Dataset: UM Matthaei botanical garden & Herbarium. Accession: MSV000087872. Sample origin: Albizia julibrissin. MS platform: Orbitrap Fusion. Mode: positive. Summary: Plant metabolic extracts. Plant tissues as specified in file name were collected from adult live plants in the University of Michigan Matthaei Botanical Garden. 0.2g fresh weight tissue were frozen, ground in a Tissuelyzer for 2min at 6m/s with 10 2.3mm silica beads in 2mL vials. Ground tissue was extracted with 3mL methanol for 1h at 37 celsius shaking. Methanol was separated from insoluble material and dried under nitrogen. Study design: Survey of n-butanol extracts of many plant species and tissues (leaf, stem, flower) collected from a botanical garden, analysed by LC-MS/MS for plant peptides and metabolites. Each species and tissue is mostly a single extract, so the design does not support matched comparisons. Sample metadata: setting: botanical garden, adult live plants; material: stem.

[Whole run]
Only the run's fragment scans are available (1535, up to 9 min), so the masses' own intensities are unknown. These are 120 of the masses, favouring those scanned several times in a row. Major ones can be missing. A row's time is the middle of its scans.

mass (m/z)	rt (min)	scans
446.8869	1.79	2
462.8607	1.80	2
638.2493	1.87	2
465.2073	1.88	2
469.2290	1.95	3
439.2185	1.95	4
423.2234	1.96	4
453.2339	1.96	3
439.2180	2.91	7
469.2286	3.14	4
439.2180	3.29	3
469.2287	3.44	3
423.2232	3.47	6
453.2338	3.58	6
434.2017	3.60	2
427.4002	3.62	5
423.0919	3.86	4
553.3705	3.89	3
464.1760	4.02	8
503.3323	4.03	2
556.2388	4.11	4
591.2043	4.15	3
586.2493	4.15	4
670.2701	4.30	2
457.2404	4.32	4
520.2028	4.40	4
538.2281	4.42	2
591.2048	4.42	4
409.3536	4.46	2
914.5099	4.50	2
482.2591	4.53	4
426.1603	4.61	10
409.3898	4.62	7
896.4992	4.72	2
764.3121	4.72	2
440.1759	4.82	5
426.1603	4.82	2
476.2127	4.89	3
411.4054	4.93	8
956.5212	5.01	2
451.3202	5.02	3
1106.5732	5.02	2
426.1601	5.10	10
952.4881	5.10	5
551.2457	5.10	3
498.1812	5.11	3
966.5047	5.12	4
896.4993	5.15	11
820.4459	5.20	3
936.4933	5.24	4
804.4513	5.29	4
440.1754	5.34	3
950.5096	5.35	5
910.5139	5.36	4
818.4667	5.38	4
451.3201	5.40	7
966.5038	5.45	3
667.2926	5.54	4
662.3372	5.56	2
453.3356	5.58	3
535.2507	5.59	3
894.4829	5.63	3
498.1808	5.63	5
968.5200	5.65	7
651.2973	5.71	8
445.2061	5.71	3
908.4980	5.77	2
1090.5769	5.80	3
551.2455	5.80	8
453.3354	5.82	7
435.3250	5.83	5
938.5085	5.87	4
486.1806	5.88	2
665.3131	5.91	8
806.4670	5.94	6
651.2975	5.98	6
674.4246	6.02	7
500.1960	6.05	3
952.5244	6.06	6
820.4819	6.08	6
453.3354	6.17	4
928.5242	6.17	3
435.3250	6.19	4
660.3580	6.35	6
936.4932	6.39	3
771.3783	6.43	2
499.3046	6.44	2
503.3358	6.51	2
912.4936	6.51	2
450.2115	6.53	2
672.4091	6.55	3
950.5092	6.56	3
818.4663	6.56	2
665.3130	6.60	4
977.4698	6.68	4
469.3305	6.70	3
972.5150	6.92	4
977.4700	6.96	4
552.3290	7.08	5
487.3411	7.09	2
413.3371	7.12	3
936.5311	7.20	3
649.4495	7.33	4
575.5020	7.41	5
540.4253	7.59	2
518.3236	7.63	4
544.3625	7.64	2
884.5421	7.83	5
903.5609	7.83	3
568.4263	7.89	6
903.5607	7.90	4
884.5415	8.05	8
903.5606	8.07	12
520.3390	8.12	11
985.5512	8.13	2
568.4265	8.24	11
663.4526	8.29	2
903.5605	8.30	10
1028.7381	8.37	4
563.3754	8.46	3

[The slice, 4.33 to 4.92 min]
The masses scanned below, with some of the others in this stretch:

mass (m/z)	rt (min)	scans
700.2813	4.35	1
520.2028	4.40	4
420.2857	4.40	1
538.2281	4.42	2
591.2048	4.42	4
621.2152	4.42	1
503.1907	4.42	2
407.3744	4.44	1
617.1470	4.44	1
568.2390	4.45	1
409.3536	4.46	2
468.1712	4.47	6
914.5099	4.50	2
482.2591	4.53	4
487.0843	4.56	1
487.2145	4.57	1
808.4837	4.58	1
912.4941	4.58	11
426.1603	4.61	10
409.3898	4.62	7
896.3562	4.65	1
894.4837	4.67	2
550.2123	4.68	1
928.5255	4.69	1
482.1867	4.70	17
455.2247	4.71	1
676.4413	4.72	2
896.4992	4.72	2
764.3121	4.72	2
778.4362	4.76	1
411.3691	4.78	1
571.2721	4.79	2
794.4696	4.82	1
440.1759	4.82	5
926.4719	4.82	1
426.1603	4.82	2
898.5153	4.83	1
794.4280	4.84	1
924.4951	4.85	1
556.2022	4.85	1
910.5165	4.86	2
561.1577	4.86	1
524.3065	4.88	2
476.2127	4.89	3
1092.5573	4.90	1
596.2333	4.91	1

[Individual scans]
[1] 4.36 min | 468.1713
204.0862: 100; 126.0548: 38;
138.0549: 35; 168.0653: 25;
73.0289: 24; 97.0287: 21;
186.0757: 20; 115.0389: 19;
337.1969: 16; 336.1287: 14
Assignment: Ion formula C18H30NO13+; adduct and structure open. (p = 0.97). Likely class: Organooxygen compounds.
Peak formulas, by exact mass: m/z 73.0289 C3H5O2+; m/z 97.0287 C5H5O2+; m/z 115.0389 C5H7O3+; m/z 126.0548 C6H8NO2+; m/z 138.0549 C7H8NO2+; m/z 168.0653 C8H10NO3+; m/z 186.0757 C8H12NO4+; m/z 204.0862 C8H14NO5+; m/z 336.1287 C13H22NO9+

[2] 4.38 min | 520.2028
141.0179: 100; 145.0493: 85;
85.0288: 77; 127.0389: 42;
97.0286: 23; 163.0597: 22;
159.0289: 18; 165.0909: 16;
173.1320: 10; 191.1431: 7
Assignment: Level 3: related to the [M+NH4]+ ion of 2-(hydroxymethyl)-6-[[3,4,5-trihydroxy-6-(4-prop-2-enylphenoxy)oxan-2-yl]methoxy]oxane-3,4,5-triol, C=CCc1ccc(OC2OC(COC3OC(CO)C(O)C(O)C3O)C(O)C(O)C2O)cc1, with +CO2 (+43.9898 Da). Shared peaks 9, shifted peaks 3. Formula C22H30O13, [M+NH4]+. The link is tentative.
Peak formulas, by exact mass: m/z 85.0288 C4H5O2+; m/z 97.0286 C5H5O2+; m/z 127.0389 C6H7O3+; m/z 141.0179 C6H5O4+; m/z 145.0493 C6H9O4+; m/z 159.0289 C6H7O5+; m/z 163.0597 C6H11O5+

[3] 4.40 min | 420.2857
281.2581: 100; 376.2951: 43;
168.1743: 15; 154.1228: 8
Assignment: Ion formula probably C23H38N3O4+. (p = 0.81).
Peak formulas, by exact mass: m/z 154.1228 C9H16NO+; m/z 168.1743 C11H22N+; m/z 281.2581 C17H33N2O+; m/z 376.2951 C22H38N3O2+ loss of CO2

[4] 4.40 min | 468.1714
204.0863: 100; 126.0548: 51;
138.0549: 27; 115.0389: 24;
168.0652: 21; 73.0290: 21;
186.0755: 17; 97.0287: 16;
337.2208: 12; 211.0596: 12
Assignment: Ion formula C18H30NO13+; adduct and structure open. (p = 0.97). Likely class: Organooxygen compounds.
Peak formulas, by exact mass: m/z 73.0290 C3H5O2+; m/z 97.0287 C5H5O2+; m/z 115.0389 C5H7O3+; m/z 126.0548 C6H8NO2+; m/z 138.0549 C7H8NO2+; m/z 168.0652 C8H10NO3+; m/z 186.0755 C8H12NO4+; m/z 204.0863 C8H14NO5+; m/z 211.0596 C10H11O5+

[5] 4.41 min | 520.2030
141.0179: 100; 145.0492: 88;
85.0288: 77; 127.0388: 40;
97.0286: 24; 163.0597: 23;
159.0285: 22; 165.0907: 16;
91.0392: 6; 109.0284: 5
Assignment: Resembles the [M+NH4]+ spectrum of 2-(hydroxymethyl)-6-[[3,4,5-trihydroxy-6-(4-prop-2-enylphenoxy)oxan-2-yl]methoxy]oxane-3,4,5-triol (C=CCc1ccc(OC2OC(COC3OC(CO)C(O)C(O)C3O)C(O)C(O)C2O)cc1, m/z 476.2126); the precursor differs by +CO2. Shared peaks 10, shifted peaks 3. Ion C22H34NO13+, neutral C22H30O13. Likely change: a carboxyl group added. The formula is firmer than the structure.
Peak formulas, by exact mass: m/z 85.0288 C4H5O2+; m/z 91.0392 C3H7O3+; m/z 97.0286 C5H5O2+; m/z 109.0284 C6H5O2+; m/z 127.0388 C6H7O3+; m/z 141.0179 C6H5O4+; m/z 145.0492 C6H9O4+; m/z 159.0285 C6H7O5+; m/z 163.0597 C6H11O5+

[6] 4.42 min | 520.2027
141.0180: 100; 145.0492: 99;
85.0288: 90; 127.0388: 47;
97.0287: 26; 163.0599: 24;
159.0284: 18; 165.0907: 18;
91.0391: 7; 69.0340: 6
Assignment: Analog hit: 2-(hydroxymethyl)-6-[[3,4,5-trihydroxy-6-(4-prop-2-enylphenoxy)oxan-2-yl]methoxy]oxane-3,4,5-triol | C=CCc1ccc(OC2OC(COC3OC(CO)C(O)C(O)C3O)C(O)C(O)C2O)cc1 | [M+NH4]+ | delta +43.9898 | +CO2. (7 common, 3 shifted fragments) So [M+NH4]+ of C22H30O13. The formula is firmer than the structure.
Peak formulas, by exact mass: m/z 85.0288 C4H5O2+; m/z 91.0391 C3H7O3+; m/z 97.0287 C5H5O2+; m/z 127.0388 C6H7O3+; m/z 141.0180 C6H5O4+; m/z 145.0492 C6H9O4+; m/z 159.0284 C6H7O5+; m/z 163.0599 C6H11O5+

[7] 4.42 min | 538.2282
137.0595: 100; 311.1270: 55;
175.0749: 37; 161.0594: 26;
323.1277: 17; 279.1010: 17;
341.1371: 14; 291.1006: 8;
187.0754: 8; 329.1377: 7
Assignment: Level 3: C26H32O11 | [M+NH4]+ | Dehydrodiconiferyl alcohol 4-O-beta-D-glucopyranoside or isomer | C(O)C=Cc1cc(OC)c2c(c1)C(CO)C(c1ccc(OC3OC(CO)C(O)C(O)C3O)c(OC)c1)O2. Class: 2-arylbenzofuran flavonoids.
Peak formulas, by exact mass: m/z 137.0595 C8H9O2+; m/z 161.0594 C10H9O2+; m/z 175.0749 C11H11O2+; m/z 187.0754 C12H11O2+; m/z 279.1010 C18H15O3+; m/z 291.1006 C19H15O3+; m/z 311.1270 C19H19O4+; m/z 329.1377 C19H21O5+; m/z 341.1371 C20H21O5+

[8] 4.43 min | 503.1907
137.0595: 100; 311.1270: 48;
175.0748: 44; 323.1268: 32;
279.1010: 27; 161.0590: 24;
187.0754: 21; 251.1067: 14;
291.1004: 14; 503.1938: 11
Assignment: Elutes with scan 7, and the two masses fit one molecule, C26H32O11, as [M+NH4]+ there and [M+H-H2O]+ here. That would make the ion C26H31O10+.
Peak formulas, by exact mass: m/z 137.0595 C8H9O2+; m/z 161.0590 C10H9O2+; m/z 175.0748 C11H11O2+; m/z 187.0754 C12H11O2+; m/z 251.1067 C17H15O2+; m/z 279.1010 C18H15O3+; m/z 291.1004 C19H15O3+; m/z 311.1270 C19H19O4+; m/z 323.1268 C20H19O4+; m/z 503.1938 C26H31O10+ (precursor)

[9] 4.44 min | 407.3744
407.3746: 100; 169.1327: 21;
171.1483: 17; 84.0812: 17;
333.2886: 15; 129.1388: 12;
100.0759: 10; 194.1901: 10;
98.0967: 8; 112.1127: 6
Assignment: Ion formula probably C24H47N4O+. (p = 0.67).
Peak formulas, by exact mass: m/z 84.0812 C5H10N+; m/z 98.0967 C6H12N+; m/z 100.0759 C5H10NO+; m/z 112.1127 C7H14N+; m/z 129.1388 C7H17N2+; m/z 169.1327 C9H17N2O+; m/z 171.1483 C9H19N2O+; m/z 194.1901 C13H24N+; m/z 333.2886 C21H37N2O+ loss of C3H10N2; m/z 407.3746 C24H47N4O+ (precursor)

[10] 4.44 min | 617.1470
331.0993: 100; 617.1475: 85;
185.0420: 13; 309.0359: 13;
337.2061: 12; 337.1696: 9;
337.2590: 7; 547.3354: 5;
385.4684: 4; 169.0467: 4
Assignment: [M+Na]+ of C27H30O15; a weak lead is Kaempferol-7-O-neohesperidoside, CC1OC(OC2C(Oc3cc(O)c4c(=O)c(O)c(-c5ccc(O)cc5)oc4c3)OC(CO)C(O)C2O)C(O)C(O)C1O or something close to it. (p = 0.64). Likely class: Flavonoids.
Peak formulas, by exact mass: m/z 169.0467 C6H10NaO4+; m/z 185.0420 C6H10NaO5+; m/z 309.0359 C15H10NaO6+; m/z 331.0993 C12H20NaO9+; m/z 617.1475 C27H30NaO15+ (precursor)

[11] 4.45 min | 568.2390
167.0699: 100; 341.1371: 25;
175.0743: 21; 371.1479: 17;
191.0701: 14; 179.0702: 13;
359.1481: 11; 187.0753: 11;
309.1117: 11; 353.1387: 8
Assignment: [M+NH4]+ of C27H34O12; a weak lead is Scorzonoside, COc1cc(C2Oc3c(OC)cc(C=CCO)cc3C2CO)cc(OC)c1OC1OC(CO)C(O)C(O)C1O or something close to it. (p = 0.52). Likely class: 2-arylbenzofuran flavonoids.
Candidates for C27H34O12 [M+NH4]+, with the chance of each: 0.13 Scorzonoside, COc1cc(C2Oc3c(OC)cc(C=CCO)cc3C2CO)cc(OC)c1OC1OC(CO)C(O)C(O)C1O; 0.04 COc1cc(C2Oc3c(OC)cc(C=CCO)cc3C2COC2OC(CO)C(O)C(O)C2O)cc(OC)c1O; 0.83 not listed
Peak formulas, by exact mass: m/z 167.0699 C9H11O3+; m/z 175.0743 C11H11O2+; m/z 179.0702 C10H11O3+; m/z 187.0753 C12H11O2+; m/z 191.0701 C11H11O3+; m/z 309.1117 C19H17O4+; m/z 341.1371 C20H21O5+; m/z 359.1481 C20H23O6+; m/z 371.1479 C21H23O6+

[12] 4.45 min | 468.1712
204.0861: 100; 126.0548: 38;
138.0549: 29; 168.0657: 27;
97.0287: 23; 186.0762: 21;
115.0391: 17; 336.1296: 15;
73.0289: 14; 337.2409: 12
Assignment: Ion formula C18H30NO13+; adduct and structure open. (p = 0.97). Likely class: Organooxygen compounds.
Peak formulas, by exact mass: m/z 73.0289 C3H5O2+; m/z 97.0287 C5H5O2+; m/z 115.0391 C5H7O3+; m/z 126.0548 C6H8NO2+; m/z 138.0549 C7H8NO2+; m/z 168.0657 C8H10NO3+; m/z 186.0762 C8H12NO4+; m/z 204.0861 C8H14NO5+; m/z 336.1296 C13H22NO9+

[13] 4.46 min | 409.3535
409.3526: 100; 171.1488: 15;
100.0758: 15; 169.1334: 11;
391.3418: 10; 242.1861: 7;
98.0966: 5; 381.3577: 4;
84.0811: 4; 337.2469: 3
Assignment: Likely formula C23H44N4O2 ([M+H]+, ion C23H45N4O2+). (p = 0.89).
Peak formulas, by exact mass: m/z 84.0811 C5H10N+; m/z 98.0966 C6H12N+; m/z 100.0758 C5H10NO+; m/z 169.1334 C9H17N2O+; m/z 171.1488 C9H19N2O+; m/z 242.1861 C12H24N3O2+; m/z 381.3577 C22H45N4O+ loss of CO; m/z 391.3418 C23H43N4O+ loss of H2O; m/z 409.3526 C23H45N4O2+ (precursor)

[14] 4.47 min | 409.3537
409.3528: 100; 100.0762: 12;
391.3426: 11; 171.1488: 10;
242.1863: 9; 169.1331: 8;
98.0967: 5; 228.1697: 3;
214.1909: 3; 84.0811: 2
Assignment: Likely formula C23H44N4O2 ([M+H]+, ion C23H45N4O2+). (p = 0.90).
Peak formulas, by exact mass: m/z 84.0811 C5H10N+; m/z 98.0967 C6H12N+; m/z 100.0762 C5H10NO+; m/z 169.1331 C9H17N2O+; m/z 171.1488 C9H19N2O+; m/z 214.1909 C11H24N3O+; m/z 228.1697 C11H22N3O2+; m/z 242.1863 C12H24N3O2+; m/z 391.3426 C23H43N4O+ loss of H2O; m/z 409.3528 C23H45N4O2+ (precursor)

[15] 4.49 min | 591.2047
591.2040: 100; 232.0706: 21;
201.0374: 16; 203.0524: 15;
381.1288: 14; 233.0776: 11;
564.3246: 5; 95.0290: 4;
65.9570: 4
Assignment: Likely formula C27H36O13 ([M+Na]+, ion C27H36NaO13+). (p = 0.93).
Candidates for C27H36O13 [M+Na]+, with the chance of each: 0.46 Guaiacylglycerol beta-sinapyl ether 7-O-glucoside, COc1cc(C(OC2OC(CO)C(O)C(O)C2O)C(CO)Oc2c(OC)cc(C=CCO)cc2OC)ccc1O; 0.13 COc1cc(C=CCO)ccc1OC(CO)C(OC1OC(CO)C(O)C(O)C1O)c1cc(OC)c(O)c(OC)c1; 0.06 Citrusin B, COc1cc(C(O)C(CO)Oc2c(OC)cc(C=CCO)cc2OC)ccc1OC1OC(CO)C(O)C(O)C1O; 0.35 not listed
Peak formulas, by exact mass: m/z 201.0374 C6H10NaO6+; m/z 203.0524 C6H12NaO6+; m/z 232.0706 C11H13NaO4+•; m/z 233.0776 C11H14NaO4+; m/z 381.1288 C20H22NaO6+; m/z 591.2040 C27H36NaO13+ (precursor)

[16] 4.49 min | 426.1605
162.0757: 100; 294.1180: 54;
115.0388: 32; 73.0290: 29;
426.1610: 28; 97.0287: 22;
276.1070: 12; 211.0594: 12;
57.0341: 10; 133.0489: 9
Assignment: Ion formula C16H28NO12+; adduct and structure open. (p = 0.93).
Peak formulas, by exact mass: m/z 57.0341 C3H5O+; m/z 73.0290 C3H5O2+; m/z 97.0287 C5H5O2+; m/z 115.0388 C5H7O3+; m/z 133.0489 C5H9O4+; m/z 162.0757 C6H12NO4+; m/z 211.0594 C10H11O5+; m/z 276.1070 C11H18NO7+; m/z 294.1180 C11H20NO8+; m/z 426.1610 C16H28NO12+ (precursor)

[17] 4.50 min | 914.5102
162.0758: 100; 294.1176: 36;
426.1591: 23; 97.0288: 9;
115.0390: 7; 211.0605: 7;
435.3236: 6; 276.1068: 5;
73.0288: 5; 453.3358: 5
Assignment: Ion formula probably C46H76NO17+. (p = 0.51).
Peak formulas, by exact mass: m/z 73.0288 C3H5O2+; m/z 97.0288 C5H5O2+; m/z 115.0390 C5H7O3+; m/z 162.0758 C6H12NO4+; m/z 211.0605 C10H11O5+; m/z 276.1068 C11H18NO7+; m/z 294.1176 C11H20NO8+; m/z 426.1591 C16H28NO12+; m/z 435.3236 C30H43O2+; m/z 453.3358 C30H45O3+

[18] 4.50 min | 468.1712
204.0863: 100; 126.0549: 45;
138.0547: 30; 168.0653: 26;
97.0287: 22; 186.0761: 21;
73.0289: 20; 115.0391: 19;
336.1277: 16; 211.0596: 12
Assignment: Ion formula C18H30NO13+; adduct and structure open. (p = 0.97). Likely class: Organooxygen compounds.
Peak formulas, by exact mass: m/z 73.0289 C3H5O2+; m/z 97.0287 C5H5O2+; m/z 115.0391 C5H7O3+; m/z 126.0549 C6H8NO2+; m/z 138.0547 C7H8NO2+; m/z 168.0653 C8H10NO3+; m/z 186.0761 C8H12NO4+; m/z 204.0863 C8H14NO5+; m/z 211.0596 C10H11O5+; m/z 336.1277 C13H22NO9+

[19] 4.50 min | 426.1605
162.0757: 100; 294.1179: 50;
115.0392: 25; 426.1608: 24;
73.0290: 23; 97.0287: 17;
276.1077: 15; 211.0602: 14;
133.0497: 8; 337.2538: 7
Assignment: Ion formula C16H28NO12+; adduct and structure open. (p = 0.93).
Peak formulas, by exact mass: m/z 73.0290 C3H5O2+; m/z 97.0287 C5H5O2+; m/z 115.0392 C5H7O3+; m/z 133.0497 C5H9O4+; m/z 162.0757 C6H12NO4+; m/z 211.0602 C10H11O5+; m/z 276.1077 C11H18NO7+; m/z 294.1179 C11H20NO8+; m/z 426.1608 C16H28NO12+ (precursor)

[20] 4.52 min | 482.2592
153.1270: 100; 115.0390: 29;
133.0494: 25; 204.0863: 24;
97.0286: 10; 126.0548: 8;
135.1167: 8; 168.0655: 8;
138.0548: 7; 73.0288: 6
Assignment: Ion formula C21H40NO11+; adduct and structure open. (p = 0.99).
Peak formulas, by exact mass: m/z 73.0288 C3H5O2+; m/z 97.0286 C5H5O2+; m/z 115.0390 C5H7O3+; m/z 133.0494 C5H9O4+; m/z 135.1167 C10H15+; m/z 153.1270 C10H17O+; m/z 168.0655 C8H10NO3+; m/z 204.0863 C8H14NO5+

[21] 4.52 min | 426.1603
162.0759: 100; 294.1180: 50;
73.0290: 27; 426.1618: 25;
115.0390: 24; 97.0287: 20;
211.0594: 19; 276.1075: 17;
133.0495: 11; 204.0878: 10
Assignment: Ion formula C16H28NO12+; adduct and structure open. (p = 0.93).
Peak formulas, by exact mass: m/z 73.0290 C3H5O2+; m/z 97.0287 C5H5O2+; m/z 115.0390 C5H7O3+; m/z 133.0495 C5H9O4+; m/z 162.0759 C6H12NO4+; m/z 211.0594 C10H11O5+; m/z 276.1075 C11H18NO7+; m/z 294.1180 C11H20NO8+; m/z 426.1618 C16H28NO12+ (precursor)

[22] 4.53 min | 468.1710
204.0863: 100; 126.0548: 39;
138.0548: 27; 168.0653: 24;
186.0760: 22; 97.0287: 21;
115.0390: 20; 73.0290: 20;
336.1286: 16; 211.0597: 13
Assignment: Ion formula C18H30NO13+; adduct and structure open. (p = 0.97). Likely class: Organooxygen compounds.
Peak formulas, by exact mass: m/z 73.0290 C3H5O2+; m/z 97.0287 C5H5O2+; m/z 115.0390 C5H7O3+; m/z 126.0548 C6H8NO2+; m/z 138.0548 C7H8NO2+; m/z 168.0653 C8H10NO3+; m/z 186.0760 C8H12NO4+; m/z 204.0863 C8H14NO5+; m/z 211.0597 C10H11O5+; m/z 336.1286 C13H22NO9+

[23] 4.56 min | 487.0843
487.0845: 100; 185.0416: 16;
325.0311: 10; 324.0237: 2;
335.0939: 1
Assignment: [M+Na]+ of C21H20O12; a weak lead is Hyperoside, O=c1c(OC2OC(CO)C(O)C(O)C2O)c(-c2ccc(O)c(O)c2)oc2cc(O)cc(O)c12 or something close to it. (p = 0.65). Likely class: Flavonoids.
Peak formulas, by exact mass: m/z 185.0416 C6H10NaO5+; m/z 324.0237 C15H9NaO7+•; m/z 325.0311 C15H10NaO7+; m/z 487.0845 C21H20NaO12+ (precursor)

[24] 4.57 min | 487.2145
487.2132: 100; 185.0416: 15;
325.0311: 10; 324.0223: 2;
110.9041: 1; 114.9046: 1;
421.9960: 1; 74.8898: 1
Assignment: Ion formula probably C21H36NaO11+. A better scan would help confirm this. (p = 0.89).
Candidates for C21H36O11 [M+Na]+, with the chance of each: 0.11 C=CC(C)(CCC=C(C)CO)OC1OC(COC2OCC(O)C(O)C2O)C(O)C(O)C1O; 0.03 C=CC(C)(CCC=C(C)CO)OC1OC(COC2OCC(O)(CO)C2O)C(O)C(O)C1O; 0.86 not listed
Peak formulas, by exact mass: m/z 185.0416 C6H10NaO5+; m/z 487.2132 C21H36NaO11+ (precursor)

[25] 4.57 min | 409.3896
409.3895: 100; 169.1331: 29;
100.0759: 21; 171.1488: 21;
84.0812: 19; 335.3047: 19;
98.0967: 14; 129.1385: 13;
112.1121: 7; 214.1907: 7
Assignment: Likely formula C24H48N4O ([M+H]+, ion C24H49N4O+). (p = 0.89).
Candidates for C24H48N4O [M+H]+, with the chance of each: 0.12 CCC=CCCCCCCCC1CC(=O)NCCCNCCCCNCCCN1 (in silico); 0.88 not listed
Peak formulas, by exact mass: m/z 84.0812 C5H10N+; m/z 98.0967 C6H12N+; m/z 100.0759 C5H10NO+; m/z 112.1121 C7H14N+; m/z 129.1385 C7H17N2+; m/z 169.1331 C9H17N2O+; m/z 171.1488 C9H19N2O+; m/z 214.1907 C11H24N3O+; m/z 335.3047 C21H39N2O+ loss of C3H10N2; m/z 409.3895 C24H49N4O+ (precursor)

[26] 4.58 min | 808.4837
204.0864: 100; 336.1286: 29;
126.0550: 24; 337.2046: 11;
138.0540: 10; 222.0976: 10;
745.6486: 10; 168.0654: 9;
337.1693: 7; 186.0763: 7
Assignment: [M+H]+ of C43H69NO13; a weak lead is CC(=O)NC1C(OC2CCC3(C)C(CCC4(C)C3CC=C3C5CC(C)(C)CCC5(C(=O)O)C(O)CC34C)C2(C)C)OC(COC2OCC(O)C(O)C2O)C(O)C1O or something close to it. (p = 0.50).
Candidates for C43H69NO13 [M+H]+, with the chance of each: 0.10 CC(=O)NC1C(OC2CCC3(C)C(CCC4(C)C3CC=C3C5CC(C)(C)CCC5(C(=O)O)C(O)CC34C)C2(C)C)OC(COC2OCC(O)C(O)C2O)C(O)C1O; 0.90 not listed
Peak formulas, by exact mass: m/z 126.0550 C6H8NO2+; m/z 138.0540 C7H8NO2+; m/z 168.0654 C8H10NO3+; m/z 186.0763 C8H12NO4+; m/z 204.0864 C8H14NO5+; m/z 222.0976 C8H16NO6+; m/z 336.1286 C13H22NO9+; m/z 337.2046 C22H27NO2+•

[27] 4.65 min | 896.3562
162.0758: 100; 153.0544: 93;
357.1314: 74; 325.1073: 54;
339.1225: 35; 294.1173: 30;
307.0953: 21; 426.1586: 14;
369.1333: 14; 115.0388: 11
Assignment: Low-mass fragments fit 153.0544 C8H9O3+, 115.0388 C5H7O3+.

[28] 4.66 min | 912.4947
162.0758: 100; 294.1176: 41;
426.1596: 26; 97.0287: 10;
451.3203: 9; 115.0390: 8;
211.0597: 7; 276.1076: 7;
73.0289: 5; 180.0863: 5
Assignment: Low-mass fragments fit 115.0390 C5H7O3+, 97.0287 C5H5O2+, 73.0289 C3H5O2+.

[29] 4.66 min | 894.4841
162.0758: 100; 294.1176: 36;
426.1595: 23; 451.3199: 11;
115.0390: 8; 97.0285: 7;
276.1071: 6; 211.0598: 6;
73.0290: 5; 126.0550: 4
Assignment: Low-mass fragments fit 115.0390 C5H7O3+, 97.0285 C5H5O2+, 73.0290 C3H5O2+.

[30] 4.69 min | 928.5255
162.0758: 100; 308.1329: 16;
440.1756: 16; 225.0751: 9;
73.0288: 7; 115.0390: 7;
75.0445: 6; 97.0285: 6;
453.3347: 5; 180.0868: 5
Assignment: Ion formula probably C47H78NO17+. (p = 0.60).
Peak formulas, by exact mass: m/z 73.0288 C3H5O2+; m/z 75.0445 C3H7O2+; m/z 97.0285 C5H5O2+; m/z 115.0390 C5H7O3+; m/z 162.0758 C6H12NO4+; m/z 180.0868 C6H14NO5+; m/z 225.0751 C11H13O5+; m/z 308.1329 C12H22NO8+; m/z 440.1756 C17H30NO12+; m/z 453.3347 C30H45O3+

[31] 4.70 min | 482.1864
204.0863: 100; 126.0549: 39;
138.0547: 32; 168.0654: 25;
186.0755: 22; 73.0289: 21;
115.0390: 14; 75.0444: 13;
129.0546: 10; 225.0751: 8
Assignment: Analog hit: Glycan Le-A Trisaccharide | CC(=O)NC1C(O)OC(CO)C(OC2OC(C)C(O)C(O)C2O)C1OC1OC(CO)C(O)C(O)C1O | [M+H-H2O]+ | delta -30.0106 | -CH2O. (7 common, 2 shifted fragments) That gives C19H32NO13+. The formula is firmer than the structure.
Peak formulas, by exact mass: m/z 115.0390 C5H7O3+; m/z 126.0549 C6H8NO2+; m/z 138.0547 C7H8NO2+; m/z 168.0654 C8H10NO3+; m/z 186.0755 C8H12NO4+; m/z 204.0863 C8H14NO5+

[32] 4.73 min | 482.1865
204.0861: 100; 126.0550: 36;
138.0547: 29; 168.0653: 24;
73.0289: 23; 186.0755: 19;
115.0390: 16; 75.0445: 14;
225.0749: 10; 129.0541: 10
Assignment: Ion formula C19H32NO13+; adduct and structure open. (p = 1.00). Likely class: Organooxygen compounds.
Peak formulas, by exact mass: m/z 73.0289 C3H5O2+; m/z 75.0445 C3H7O2+; m/z 115.0390 C5H7O3+; m/z 126.0550 C6H8NO2+; m/z 129.0541 C6H9O3+; m/z 138.0547 C7H8NO2+; m/z 168.0653 C8H10NO3+; m/z 186.0755 C8H12NO4+; m/z 204.0861 C8H14NO5+; m/z 225.0749 C11H13O5+

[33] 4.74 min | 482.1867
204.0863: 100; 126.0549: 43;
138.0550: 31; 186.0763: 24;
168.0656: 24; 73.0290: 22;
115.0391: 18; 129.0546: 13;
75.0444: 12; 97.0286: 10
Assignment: Ion formula C19H32NO13+; adduct and structure open. (p = 1.00). Likely class: Organooxygen compounds.
Peak formulas, by exact mass: m/z 73.0290 C3H5O2+; m/z 75.0444 C3H7O2+; m/z 97.0286 C5H5O2+; m/z 115.0391 C5H7O3+; m/z 126.0549 C6H8NO2+; m/z 129.0546 C6H9O3+; m/z 138.0550 C7H8NO2+; m/z 168.0656 C8H10NO3+; m/z 186.0763 C8H12NO4+; m/z 204.0863 C8H14NO5+

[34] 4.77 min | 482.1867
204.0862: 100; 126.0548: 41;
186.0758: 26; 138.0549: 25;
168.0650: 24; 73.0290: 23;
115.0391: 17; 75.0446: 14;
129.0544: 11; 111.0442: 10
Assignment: Ion formula C19H32NO13+; adduct and structure open. (p = 1.00). Likely class: Organooxygen compounds.
Peak formulas, by exact mass: m/z 73.0290 C3H5O2+; m/z 75.0446 C3H7O2+; m/z 111.0442 C6H7O2+; m/z 115.0391 C5H7O3+; m/z 126.0548 C6H8NO2+; m/z 129.0544 C6H9O3+; m/z 138.0549 C7H8NO2+; m/z 168.0650 C8H10NO3+; m/z 186.0758 C8H12NO4+; m/z 204.0862 C8H14NO5+

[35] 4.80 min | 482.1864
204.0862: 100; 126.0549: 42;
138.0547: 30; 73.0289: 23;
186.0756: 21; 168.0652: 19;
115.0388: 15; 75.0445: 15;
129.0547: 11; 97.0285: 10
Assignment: Ion formula C19H32NO13+; adduct and structure open. (p = 1.00). Likely class: Organooxygen compounds.
Peak formulas, by exact mass: m/z 73.0289 C3H5O2+; m/z 75.0445 C3H7O2+; m/z 97.0285 C5H5O2+; m/z 115.0388 C5H7O3+; m/z 126.0549 C6H8NO2+; m/z 129.0547 C6H9O3+; m/z 138.0547 C7H8NO2+; m/z 168.0652 C8H10NO3+; m/z 186.0756 C8H12NO4+; m/z 204.0862 C8H14NO5+

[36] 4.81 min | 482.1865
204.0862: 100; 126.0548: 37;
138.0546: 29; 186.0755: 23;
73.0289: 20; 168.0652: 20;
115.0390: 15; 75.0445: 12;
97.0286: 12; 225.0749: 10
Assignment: Ion formula C19H32NO13+; adduct and structure open. (p = 1.00). Likely class: Organooxygen compounds.
Peak formulas, by exact mass: m/z 73.0289 C3H5O2+; m/z 75.0445 C3H7O2+; m/z 97.0286 C5H5O2+; m/z 115.0390 C5H7O3+; m/z 126.0548 C6H8NO2+; m/z 138.0546 C7H8NO2+; m/z 168.0652 C8H10NO3+; m/z 186.0755 C8H12NO4+; m/z 204.0862 C8H14NO5+; m/z 225.0749 C11H13O5+

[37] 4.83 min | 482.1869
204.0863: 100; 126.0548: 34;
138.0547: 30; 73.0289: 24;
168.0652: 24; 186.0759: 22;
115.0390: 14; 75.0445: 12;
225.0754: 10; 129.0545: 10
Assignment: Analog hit: Glycan Le-A Trisaccharide | CC(=O)NC1C(O)OC(CO)C(OC2OC(C)C(O)C(O)C2O)C1OC1OC(CO)C(O)C(O)C1O | [M+H-H2O]+ | delta -30.0106 | -CH2O. 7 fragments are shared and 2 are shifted. That gives C19H32NO13+. Treat the relationship as a lead only.
Peak formulas, by exact mass: m/z 115.0390 C5H7O3+; m/z 126.0548 C6H8NO2+; m/z 138.0547 C7H8NO2+; m/z 168.0652 C8H10NO3+; m/z 186.0759 C8H12NO4+; m/z 204.0863 C8H14NO5+

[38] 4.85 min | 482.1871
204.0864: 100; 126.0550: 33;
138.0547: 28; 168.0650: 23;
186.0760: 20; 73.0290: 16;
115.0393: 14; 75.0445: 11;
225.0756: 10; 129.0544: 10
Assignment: Ion formula C19H32NO13+; adduct and structure open. (p = 1.00). Likely class: Organooxygen compounds.
Peak formulas, by exact mass: m/z 73.0290 C3H5O2+; m/z 75.0445 C3H7O2+; m/z 115.0393 C5H7O3+; m/z 126.0550 C6H8NO2+; m/z 129.0544 C6H9O3+; m/z 138.0547 C7H8NO2+; m/z 168.0650 C8H10NO3+; m/z 186.0760 C8H12NO4+; m/z 204.0864 C8H14NO5+; m/z 225.0756 C11H13O5+

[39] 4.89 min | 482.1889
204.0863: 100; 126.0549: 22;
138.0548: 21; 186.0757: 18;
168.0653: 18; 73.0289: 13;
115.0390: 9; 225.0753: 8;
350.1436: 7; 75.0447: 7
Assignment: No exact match. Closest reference: Glycan Le-A Trisaccharide, CC(=O)NC1C(O)OC(CO)C(OC2OC(C)C(O)C(O)C2O)C1OC1OC(CO)C(O)C(O)C1O ([M+H-H2O]+ 512.1974), shifted by -30.0106 (-CH2O). 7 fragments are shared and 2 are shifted. That gives C19H32NO13+. Treat the relationship as a lead only.
Peak formulas, by exact mass: m/z 115.0390 C5H7O3+; m/z 126.0549 C6H8NO2+; m/z 138.0548 C7H8NO2+; m/z 168.0653 C8H10NO3+; m/z 186.0757 C8H12NO4+; m/z 204.0863 C8H14NO5+

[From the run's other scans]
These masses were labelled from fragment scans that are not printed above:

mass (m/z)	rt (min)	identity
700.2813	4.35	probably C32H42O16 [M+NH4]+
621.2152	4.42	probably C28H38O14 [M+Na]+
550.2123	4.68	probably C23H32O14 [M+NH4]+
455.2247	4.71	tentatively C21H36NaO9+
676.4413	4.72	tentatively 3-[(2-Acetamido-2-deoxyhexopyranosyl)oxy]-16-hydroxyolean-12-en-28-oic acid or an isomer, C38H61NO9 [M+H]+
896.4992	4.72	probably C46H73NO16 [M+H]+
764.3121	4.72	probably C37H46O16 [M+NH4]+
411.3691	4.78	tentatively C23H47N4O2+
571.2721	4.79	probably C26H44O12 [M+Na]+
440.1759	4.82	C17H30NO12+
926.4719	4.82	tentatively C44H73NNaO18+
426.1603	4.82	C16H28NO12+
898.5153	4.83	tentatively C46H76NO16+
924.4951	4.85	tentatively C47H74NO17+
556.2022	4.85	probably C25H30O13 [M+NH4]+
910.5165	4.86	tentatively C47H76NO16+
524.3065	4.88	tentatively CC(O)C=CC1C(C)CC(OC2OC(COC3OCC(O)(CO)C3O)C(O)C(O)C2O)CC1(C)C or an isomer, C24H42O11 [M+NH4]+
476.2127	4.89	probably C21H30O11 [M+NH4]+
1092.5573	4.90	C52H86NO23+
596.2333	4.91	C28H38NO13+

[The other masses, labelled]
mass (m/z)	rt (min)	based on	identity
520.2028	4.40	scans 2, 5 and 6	probably C22H30O13 [M+NH4]+
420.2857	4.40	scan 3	tentatively C23H38N3O4+
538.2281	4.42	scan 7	tentatively Dehydrodiconiferyl alcohol 4-O-beta-D-glucopyranoside or an isomer, C26H32O11 [M+NH4]+
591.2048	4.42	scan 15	probably C27H36O13 [M+Na]+
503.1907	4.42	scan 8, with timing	probably [M+H-H2O]+ of the molecule that gives 538.2281 (C26H32O11)
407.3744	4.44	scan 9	tentatively C24H47N4O+
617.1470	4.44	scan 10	tentatively Kaempferol-7-O-neohesperidoside or an isomer, C27H30O15 [M+Na]+
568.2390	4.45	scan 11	tentatively Scorzonoside or an isomer, C27H34O12 [M+NH4]+
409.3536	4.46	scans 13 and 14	probably C23H44N4O2 [M+H]+
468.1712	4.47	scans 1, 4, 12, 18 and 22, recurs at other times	C18H30NO13+ (perhaps background, or a peak's tail)
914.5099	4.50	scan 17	tentatively C46H76NO17+
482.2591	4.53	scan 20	C21H40NO11+
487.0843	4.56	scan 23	tentatively Hyperoside or an isomer, C21H20O12 [M+Na]+
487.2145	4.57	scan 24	tentatively C21H36NaO11+
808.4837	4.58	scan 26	tentatively CC(=O)NC1C(OC2CCC3(C)C(CCC4(C)C3CC=C3C5CC(C)(C)CCC5(C(=O)O)C(O)CC34C)C2(C)C)OC(COC2OCC(O)C(O)C2O)C(O)C1O or an isomer, C43H69NO13 [M+H]+
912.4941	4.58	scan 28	not assigned
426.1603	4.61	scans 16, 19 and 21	C16H28NO12+
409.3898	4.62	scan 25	probably C24H48N4O [M+H]+
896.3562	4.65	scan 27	not assigned
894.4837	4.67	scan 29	not assigned
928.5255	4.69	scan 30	tentatively C47H78NO17+
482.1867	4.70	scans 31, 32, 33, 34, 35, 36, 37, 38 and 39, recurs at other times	C19H32NO13+ (perhaps background, or a peak's tail)
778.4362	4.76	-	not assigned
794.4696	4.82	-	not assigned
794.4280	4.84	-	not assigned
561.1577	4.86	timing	probably [M+Na]+ of the molecule that gives 556.2022 (C25H30O13)

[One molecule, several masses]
- At 4.42 min, 2 masses probably come from one molecule, tentatively Dehydrodiconiferyl alcohol 4-O-beta-D-glucopyranoside or an isomer (C26H32O11): 538.2281 [M+NH4]+ and 503.1907 [M+H-H2O]+.
- At 4.85 min, 2 masses probably come from one molecule, C25H30O13: 556.2022 [M+NH4]+ and 561.1577 [M+Na]+.